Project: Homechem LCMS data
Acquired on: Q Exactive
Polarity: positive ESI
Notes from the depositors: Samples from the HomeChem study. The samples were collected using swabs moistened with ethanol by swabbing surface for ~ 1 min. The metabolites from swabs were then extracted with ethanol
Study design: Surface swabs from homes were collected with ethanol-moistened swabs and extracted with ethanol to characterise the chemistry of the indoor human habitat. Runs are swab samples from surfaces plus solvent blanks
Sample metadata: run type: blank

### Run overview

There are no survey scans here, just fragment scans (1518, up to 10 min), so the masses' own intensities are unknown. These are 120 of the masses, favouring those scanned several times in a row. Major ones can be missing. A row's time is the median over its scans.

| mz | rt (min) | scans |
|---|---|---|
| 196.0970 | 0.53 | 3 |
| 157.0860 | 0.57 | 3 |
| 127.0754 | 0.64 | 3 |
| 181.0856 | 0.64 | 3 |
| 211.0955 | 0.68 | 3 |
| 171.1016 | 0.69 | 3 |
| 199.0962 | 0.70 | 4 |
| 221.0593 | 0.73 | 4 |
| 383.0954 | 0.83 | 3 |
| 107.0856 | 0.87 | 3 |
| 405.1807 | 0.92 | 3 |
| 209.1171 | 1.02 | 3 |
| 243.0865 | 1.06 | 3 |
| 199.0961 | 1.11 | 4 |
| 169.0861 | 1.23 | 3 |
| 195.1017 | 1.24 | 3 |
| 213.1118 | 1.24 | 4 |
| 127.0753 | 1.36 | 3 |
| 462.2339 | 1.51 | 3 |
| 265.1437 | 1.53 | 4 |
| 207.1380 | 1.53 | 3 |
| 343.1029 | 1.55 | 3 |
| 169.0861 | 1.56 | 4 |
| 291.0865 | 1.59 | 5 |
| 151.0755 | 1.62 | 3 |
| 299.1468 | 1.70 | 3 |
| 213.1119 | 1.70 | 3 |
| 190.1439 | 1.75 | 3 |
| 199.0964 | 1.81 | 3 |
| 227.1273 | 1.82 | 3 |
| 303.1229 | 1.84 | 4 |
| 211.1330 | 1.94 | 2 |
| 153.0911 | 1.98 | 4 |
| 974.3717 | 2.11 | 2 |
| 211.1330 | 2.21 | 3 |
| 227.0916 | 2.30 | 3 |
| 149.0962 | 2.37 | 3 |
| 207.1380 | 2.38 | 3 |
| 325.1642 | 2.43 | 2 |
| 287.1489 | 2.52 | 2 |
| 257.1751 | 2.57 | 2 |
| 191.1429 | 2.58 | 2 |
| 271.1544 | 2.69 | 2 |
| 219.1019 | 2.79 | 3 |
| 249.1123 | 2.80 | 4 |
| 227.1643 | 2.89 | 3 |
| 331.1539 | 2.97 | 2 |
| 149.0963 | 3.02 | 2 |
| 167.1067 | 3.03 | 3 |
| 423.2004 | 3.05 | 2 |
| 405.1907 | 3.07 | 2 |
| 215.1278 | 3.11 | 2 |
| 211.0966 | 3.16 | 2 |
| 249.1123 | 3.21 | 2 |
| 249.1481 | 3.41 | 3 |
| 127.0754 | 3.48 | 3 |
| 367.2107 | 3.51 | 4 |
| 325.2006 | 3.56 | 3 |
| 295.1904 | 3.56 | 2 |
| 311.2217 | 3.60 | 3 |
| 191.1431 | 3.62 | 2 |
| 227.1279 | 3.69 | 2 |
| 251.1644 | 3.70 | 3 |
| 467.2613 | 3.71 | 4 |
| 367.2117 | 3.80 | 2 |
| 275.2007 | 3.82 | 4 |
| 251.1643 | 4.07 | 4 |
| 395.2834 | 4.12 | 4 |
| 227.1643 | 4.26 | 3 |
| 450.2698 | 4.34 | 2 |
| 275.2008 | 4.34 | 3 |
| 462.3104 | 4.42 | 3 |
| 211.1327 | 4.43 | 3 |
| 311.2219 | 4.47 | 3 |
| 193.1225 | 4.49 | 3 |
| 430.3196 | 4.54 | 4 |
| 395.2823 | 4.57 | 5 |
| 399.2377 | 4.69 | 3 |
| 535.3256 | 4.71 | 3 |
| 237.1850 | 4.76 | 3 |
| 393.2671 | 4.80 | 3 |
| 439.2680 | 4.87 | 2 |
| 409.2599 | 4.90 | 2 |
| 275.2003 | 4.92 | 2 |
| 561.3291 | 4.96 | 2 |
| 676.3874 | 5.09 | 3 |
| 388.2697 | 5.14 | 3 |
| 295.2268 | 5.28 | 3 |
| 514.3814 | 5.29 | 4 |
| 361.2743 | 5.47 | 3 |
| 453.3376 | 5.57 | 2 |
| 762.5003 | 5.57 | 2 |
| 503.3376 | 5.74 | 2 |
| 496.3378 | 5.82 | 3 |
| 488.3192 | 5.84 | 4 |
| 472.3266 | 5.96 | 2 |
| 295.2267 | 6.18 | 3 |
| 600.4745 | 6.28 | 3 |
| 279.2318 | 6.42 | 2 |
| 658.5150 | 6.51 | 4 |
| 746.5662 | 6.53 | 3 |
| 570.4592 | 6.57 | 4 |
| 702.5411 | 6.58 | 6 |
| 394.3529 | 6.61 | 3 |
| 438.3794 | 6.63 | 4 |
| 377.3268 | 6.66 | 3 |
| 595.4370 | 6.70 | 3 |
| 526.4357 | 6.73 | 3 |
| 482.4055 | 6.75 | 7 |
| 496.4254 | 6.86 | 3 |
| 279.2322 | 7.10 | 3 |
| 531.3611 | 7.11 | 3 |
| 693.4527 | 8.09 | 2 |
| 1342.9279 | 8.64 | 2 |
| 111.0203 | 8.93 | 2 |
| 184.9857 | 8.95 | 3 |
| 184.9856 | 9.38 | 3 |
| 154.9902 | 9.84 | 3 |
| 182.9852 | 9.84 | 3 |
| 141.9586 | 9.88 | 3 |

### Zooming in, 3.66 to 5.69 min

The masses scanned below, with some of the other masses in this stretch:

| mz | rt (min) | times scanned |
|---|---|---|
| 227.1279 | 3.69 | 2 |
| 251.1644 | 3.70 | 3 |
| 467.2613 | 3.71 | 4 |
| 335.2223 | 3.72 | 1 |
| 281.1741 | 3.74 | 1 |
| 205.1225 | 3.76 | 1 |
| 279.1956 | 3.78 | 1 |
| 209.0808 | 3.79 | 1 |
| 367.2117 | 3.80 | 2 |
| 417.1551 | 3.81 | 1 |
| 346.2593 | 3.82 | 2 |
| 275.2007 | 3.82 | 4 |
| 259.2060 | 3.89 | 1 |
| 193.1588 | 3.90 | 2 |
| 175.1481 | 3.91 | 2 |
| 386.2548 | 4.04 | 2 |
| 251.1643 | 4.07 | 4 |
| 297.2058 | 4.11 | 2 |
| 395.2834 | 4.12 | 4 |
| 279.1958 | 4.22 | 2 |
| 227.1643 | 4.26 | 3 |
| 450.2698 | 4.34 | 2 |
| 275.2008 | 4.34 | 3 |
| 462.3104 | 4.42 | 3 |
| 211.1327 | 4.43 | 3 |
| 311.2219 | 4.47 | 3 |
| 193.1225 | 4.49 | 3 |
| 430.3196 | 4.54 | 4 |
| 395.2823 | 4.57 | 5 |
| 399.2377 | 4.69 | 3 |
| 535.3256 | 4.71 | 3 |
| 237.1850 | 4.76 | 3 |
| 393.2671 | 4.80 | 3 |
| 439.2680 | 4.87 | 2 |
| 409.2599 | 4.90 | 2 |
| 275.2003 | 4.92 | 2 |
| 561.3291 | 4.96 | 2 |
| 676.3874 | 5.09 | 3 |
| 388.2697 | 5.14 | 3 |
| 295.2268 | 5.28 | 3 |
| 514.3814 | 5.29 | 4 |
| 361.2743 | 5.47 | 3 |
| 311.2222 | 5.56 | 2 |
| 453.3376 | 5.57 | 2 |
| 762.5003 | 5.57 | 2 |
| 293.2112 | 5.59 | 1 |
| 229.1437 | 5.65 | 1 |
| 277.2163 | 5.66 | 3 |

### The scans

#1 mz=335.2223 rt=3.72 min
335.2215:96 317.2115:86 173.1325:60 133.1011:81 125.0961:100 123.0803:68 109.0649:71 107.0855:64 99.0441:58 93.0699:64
Ion formula C20H31O4+; adduct and structure open.
Assigned peaks: 93.0699: C7H9+; 99.0441: C5H7O2+; 107.0855: C8H11+; 109.0649: C7H9O+; 173.1325: C13H17+; 317.2115: C20H29O3+ loss of H2O; 335.2215: C20H31O4+ precursor

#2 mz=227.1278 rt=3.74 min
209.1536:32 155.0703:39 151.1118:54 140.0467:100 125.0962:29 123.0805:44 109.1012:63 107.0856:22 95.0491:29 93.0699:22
Ion formula C12H19O4+; adduct and structure open. Possibly formed in the source.
Assigned peaks: 93.0699: C7H9+; 95.0491: C6H7O+; 107.0856: C8H11+; 109.1012: C8H13+; 140.0467: C7H8O3+•; 151.1118: C10H15O+ loss of C2H4O3; 155.0703: C8H11O3+ loss of C4H8O

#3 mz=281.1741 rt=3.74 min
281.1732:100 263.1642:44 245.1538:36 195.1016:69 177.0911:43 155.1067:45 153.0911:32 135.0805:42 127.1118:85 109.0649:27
Ion formula C16H25O4+; adduct and structure open.
Assigned peaks: 109.0649: C7H9O+; 127.1118: C8H15O+; 153.0911: C9H13O2+; 155.1067: C9H15O2+; 177.0911: C11H13O2+; 195.1016: C11H15O3+ loss of C5H10O; 245.1538: C16H21O2+ loss of 2 H2O; 263.1642: C16H23O3+ loss of H2O; 281.1732: C16H25O4+ precursor

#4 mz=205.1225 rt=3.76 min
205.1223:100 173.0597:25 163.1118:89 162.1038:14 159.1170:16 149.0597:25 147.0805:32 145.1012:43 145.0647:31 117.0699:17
Ion formula C13H17O2+; adduct and structure open.
Assigned peaks: 117.0699: C9H9+ loss of C4H8O2; 145.0647: C10H9O+ loss of C3H8O; 145.1012: C11H13+ loss of C2H4O2; 147.0805: C10H11O+ loss of C3H6O; 149.0597: C9H9O2+ loss of C4H8; 159.1170: C12H15+ loss of CH2O2; 162.1038: C11H14O+•; 163.1118: C11H15O+ loss of C2H2O; 205.1223: C13H17O2+ precursor

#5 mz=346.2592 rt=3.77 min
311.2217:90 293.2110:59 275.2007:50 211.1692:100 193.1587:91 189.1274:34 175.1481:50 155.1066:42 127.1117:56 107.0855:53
Likely formula C18H32O5 ([M+NH4]+, ion C18H36NO5+).
Assigned peaks: 107.0855: C8H11+; 127.1117: C8H15O+; 155.1066: C9H15O2+; 175.1481: C13H19+; 189.1274: C13H17O+; 211.1692: C13H23O2+; 275.2007: C18H27O2+; 293.2110: C18H29O3+ loss of 2 H2O + NH3; 311.2217: C18H31O4+ loss of H2O + NH3

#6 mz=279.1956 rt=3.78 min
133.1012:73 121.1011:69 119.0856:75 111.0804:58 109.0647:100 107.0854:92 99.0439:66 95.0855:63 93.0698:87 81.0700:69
Ion formula C17H27O3+; adduct and structure open.
Assigned peaks: 81.0700: C6H9+; 93.0698: C7H9+; 95.0855: C7H11+; 99.0439: C5H7O2+; 107.0854: C8H11+; 109.0647: C7H9O+; 111.0804: C7H11O+; 119.0856: C9H11+

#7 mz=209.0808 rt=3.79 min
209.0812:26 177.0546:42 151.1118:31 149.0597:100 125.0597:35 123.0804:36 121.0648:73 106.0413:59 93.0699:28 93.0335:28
Ion formula C11H13O4+; adduct and structure open.
Assigned peaks: 93.0335: C6H5O+; 93.0699: C7H9+; 106.0413: C7H6O+•; 121.0648: C8H9O+ loss of C3H4O3; 125.0597: C7H9O2+ loss of C4H4O2; 149.0597: C9H9O2+ loss of C2H4O2; 177.0546: C10H9O3+ loss of CH4O; 209.0812: C11H13O4+ precursor

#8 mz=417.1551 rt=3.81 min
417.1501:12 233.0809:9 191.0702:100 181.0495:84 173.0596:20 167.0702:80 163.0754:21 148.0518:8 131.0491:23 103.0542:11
Ion formula C22H25O8+; adduct and structure open. Class: Furanoid lignans.
Assigned peaks: 103.0542: C8H7+; 131.0491: C9H7O+; 163.0754: C10H11O2+; 167.0702: C9H11O3+; 173.0596: C11H9O2+; 181.0495: C9H9O4+; 191.0702: C11H11O3+; 233.0809: C13H13O4+; 417.1501: C22H25O8+ precursor

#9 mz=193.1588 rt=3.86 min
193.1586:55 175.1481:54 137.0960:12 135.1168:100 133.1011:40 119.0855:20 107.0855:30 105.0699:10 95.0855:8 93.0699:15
Likely formula C13H20O ([M+H]+, ion C13H21O+).
Assigned peaks: 93.0699: C7H9+; 95.0855: C7H11+ loss of C6H10O; 105.0699: C8H9+ loss of C5H12O; 107.0855: C8H11+ loss of C5H10O; 119.0855: C9H11+ loss of C4H10O; 135.1168: C10H15+ loss of C3H6O; 137.0960: C9H13O+ loss of C4H8; 175.1481: C13H19+ loss of H2O; 193.1586: C13H21O+ precursor
Candidates for C13H20O [M+H]+, with the chance of each: Ionone, CC(=O)C=CC1C(C)=CCCC1(C)C 0.10; 1-(3-methyl-6-prop-1-en-2-ylcyclohex-2-en-1-yl)propan-2-one, C=C(C)C1CCC(C)=CC1CC(C)=O 0.05; pseudoionone, CC(=O)C=CC=C(C)CCC=C(C)C 0.04; not listed 0.81

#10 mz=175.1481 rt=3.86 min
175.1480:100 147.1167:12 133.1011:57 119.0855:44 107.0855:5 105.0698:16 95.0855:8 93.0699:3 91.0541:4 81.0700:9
Elutes with scan 9, and together they fit one molecule, C13H20O, as [M+H]+ there and [M+H-H2O]+ here. So this ion is probably C13H19+.
Assigned peaks: 81.0700: C6H9+ loss of C7H10; 91.0541: C7H7+ loss of C6H12; 93.0699: C7H9+ loss of C6H10; 95.0855: C7H11+ loss of C6H8; 105.0698: C8H9+ loss of C5H10; 107.0855: C8H11+ loss of C5H8; 119.0855: C9H11+ loss of C4H8; 147.1167: C11H15+ loss of C2H4; 175.1480: C13H19+ precursor

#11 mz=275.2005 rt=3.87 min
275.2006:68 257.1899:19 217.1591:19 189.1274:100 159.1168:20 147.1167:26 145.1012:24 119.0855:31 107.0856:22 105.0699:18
Ion formula C18H27O2+; adduct and structure open.
Assigned peaks: 105.0699: C8H9+; 107.0856: C8H11+; 119.0855: C9H11+; 145.1012: C11H13+; 147.1167: C11H15+; 159.1168: C12H15+; 189.1274: C13H17O+ loss of C5H10O; 217.1591: C15H21O+ loss of C3H6O; 257.1899: C18H25O+ loss of H2O; 275.2006: C18H27O2+ precursor

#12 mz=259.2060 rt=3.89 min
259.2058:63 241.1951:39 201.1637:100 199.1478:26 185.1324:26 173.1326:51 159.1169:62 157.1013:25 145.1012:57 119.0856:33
Ion formula C18H27O+; adduct and structure open.
Assigned peaks: 119.0856: C9H11+; 145.1012: C11H13+; 157.1013: C12H13+; 159.1169: C12H15+; 173.1326: C13H17+ loss of C5H10O; 185.1324: C14H17+ loss of C4H10O; 199.1478: C15H19+ loss of C3H8O; 201.1637: C15H21+ loss of C3H6O; 241.1951: C18H25+ loss of H2O; 259.2058: C18H27O+ precursor

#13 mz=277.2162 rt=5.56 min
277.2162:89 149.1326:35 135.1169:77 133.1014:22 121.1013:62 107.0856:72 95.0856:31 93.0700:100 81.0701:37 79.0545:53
Ion formula C18H29O2+; adduct and structure open.
Assigned peaks: 79.0545: C6H7+; 81.0701: C6H9+; 93.0700: C7H9+; 95.0856: C7H11+; 107.0856: C8H11+; 135.1169: C10H15+; 149.1326: C11H17+; 277.2162: C18H29O2+ precursor

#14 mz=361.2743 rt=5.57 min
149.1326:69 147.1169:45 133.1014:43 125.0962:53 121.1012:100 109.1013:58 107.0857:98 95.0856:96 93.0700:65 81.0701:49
Ion formula C23H37O3+; adduct and structure open.
Assigned peaks: 81.0701: C6H9+; 93.0700: C7H9+; 95.0856: C7H11+; 107.0857: C8H11+; 109.1013: C8H13+; 147.1169: C11H15+; 149.1326: C11H17+

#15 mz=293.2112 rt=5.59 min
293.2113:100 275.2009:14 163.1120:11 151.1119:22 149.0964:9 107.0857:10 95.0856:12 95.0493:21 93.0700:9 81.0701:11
Ion formula C18H29O3+; adduct and structure open.
Assigned peaks: 81.0701: C6H9+; 93.0700: C7H9+; 95.0493: C6H7O+; 95.0856: C7H11+; 107.0857: C8H11+; 149.0964: C10H13O+; 151.1119: C10H15O+; 163.1120: C11H15O+; 275.2009: C18H27O2+ loss of H2O; 293.2113: C18H29O3+ precursor

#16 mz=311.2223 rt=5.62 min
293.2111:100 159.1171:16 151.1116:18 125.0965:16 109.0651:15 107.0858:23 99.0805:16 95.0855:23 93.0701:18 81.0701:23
Ion formula C18H31O4+; adduct and structure open.
Assigned peaks: 81.0701: C6H9+; 93.0701: C7H9+; 95.0855: C7H11+; 99.0805: C6H11O+; 107.0858: C8H11+; 109.0651: C7H9O+; 151.1116: C10H15O+; 159.1171: C12H15+; 293.2111: C18H29O3+ loss of H2O

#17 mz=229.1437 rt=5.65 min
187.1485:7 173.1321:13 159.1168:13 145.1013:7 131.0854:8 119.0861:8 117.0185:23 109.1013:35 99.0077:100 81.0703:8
Likely formula C12H20O4 ([M+H]+, ion C12H21O4+). Class: Fatty Acyls.
Assigned peaks: 81.0703: C6H9+; 99.0077: C4H3O3+; 109.1013: C8H13+; 117.0185: C4H5O4+; 119.0861: C9H11+; 131.0854: C10H11+; 145.1013: C11H13+
Candidates for C12H20O4 [M+H]+, with the chance of each: Dibutyl maleate, CCCCOC(=O)C=CC(=O)OCCCC 0.09; bis(2-methylpropyl) (E)-but-2-enedioate, CC(C)COC(=O)C=CC(=O)OCC(C)C 0.08; not listed 0.83

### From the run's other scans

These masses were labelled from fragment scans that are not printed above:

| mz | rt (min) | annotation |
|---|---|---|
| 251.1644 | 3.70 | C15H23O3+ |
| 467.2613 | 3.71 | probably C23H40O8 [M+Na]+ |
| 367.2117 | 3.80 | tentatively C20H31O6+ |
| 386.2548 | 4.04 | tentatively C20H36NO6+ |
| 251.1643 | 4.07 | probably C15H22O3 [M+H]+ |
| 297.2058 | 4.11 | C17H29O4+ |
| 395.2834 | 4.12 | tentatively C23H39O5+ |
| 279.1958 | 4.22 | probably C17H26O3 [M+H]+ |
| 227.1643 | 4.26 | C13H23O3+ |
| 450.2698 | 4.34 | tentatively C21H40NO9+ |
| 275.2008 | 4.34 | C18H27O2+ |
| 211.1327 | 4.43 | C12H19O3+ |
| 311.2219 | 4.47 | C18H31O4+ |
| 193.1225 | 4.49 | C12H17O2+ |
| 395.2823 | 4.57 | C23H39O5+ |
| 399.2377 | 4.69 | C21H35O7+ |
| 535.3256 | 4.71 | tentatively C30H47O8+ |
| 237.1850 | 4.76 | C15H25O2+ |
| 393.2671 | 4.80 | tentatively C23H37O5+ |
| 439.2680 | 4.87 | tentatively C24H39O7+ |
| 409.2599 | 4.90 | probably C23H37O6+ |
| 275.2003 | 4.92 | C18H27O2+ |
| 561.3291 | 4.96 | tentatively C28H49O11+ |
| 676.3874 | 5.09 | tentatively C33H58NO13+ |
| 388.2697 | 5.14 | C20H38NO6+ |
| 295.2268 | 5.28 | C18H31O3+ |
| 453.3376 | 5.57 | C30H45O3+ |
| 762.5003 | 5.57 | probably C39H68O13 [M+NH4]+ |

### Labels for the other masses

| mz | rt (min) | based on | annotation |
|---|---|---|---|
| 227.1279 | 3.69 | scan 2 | C12H19O4+ |
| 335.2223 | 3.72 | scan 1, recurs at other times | C20H31O4+ (perhaps background, or a peak's tail) |
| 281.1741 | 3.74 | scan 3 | C16H25O4+ |
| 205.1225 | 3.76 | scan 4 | C13H17O2+ |
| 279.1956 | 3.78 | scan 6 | C17H27O3+ |
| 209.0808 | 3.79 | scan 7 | C11H13O4+ |
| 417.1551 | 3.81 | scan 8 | C22H25O8+ |
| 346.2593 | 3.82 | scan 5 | probably C18H32O5 [M+NH4]+ |
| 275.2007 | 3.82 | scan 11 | C18H27O2+ |
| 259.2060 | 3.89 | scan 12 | C18H27O+ |
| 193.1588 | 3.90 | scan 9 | probably C13H20O [M+H]+ |
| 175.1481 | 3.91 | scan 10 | C13H19+ |
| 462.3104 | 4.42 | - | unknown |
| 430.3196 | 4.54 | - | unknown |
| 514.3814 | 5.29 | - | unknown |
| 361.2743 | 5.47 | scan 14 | C23H37O3+ |
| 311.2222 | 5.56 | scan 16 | C18H31O4+ |
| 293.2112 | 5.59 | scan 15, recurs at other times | C18H29O3+ (perhaps background, or a peak's tail) |
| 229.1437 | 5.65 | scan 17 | probably C12H20O4 [M+H]+ |
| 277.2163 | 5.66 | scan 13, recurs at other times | C18H29O2+ (perhaps background, or a peak's tail) |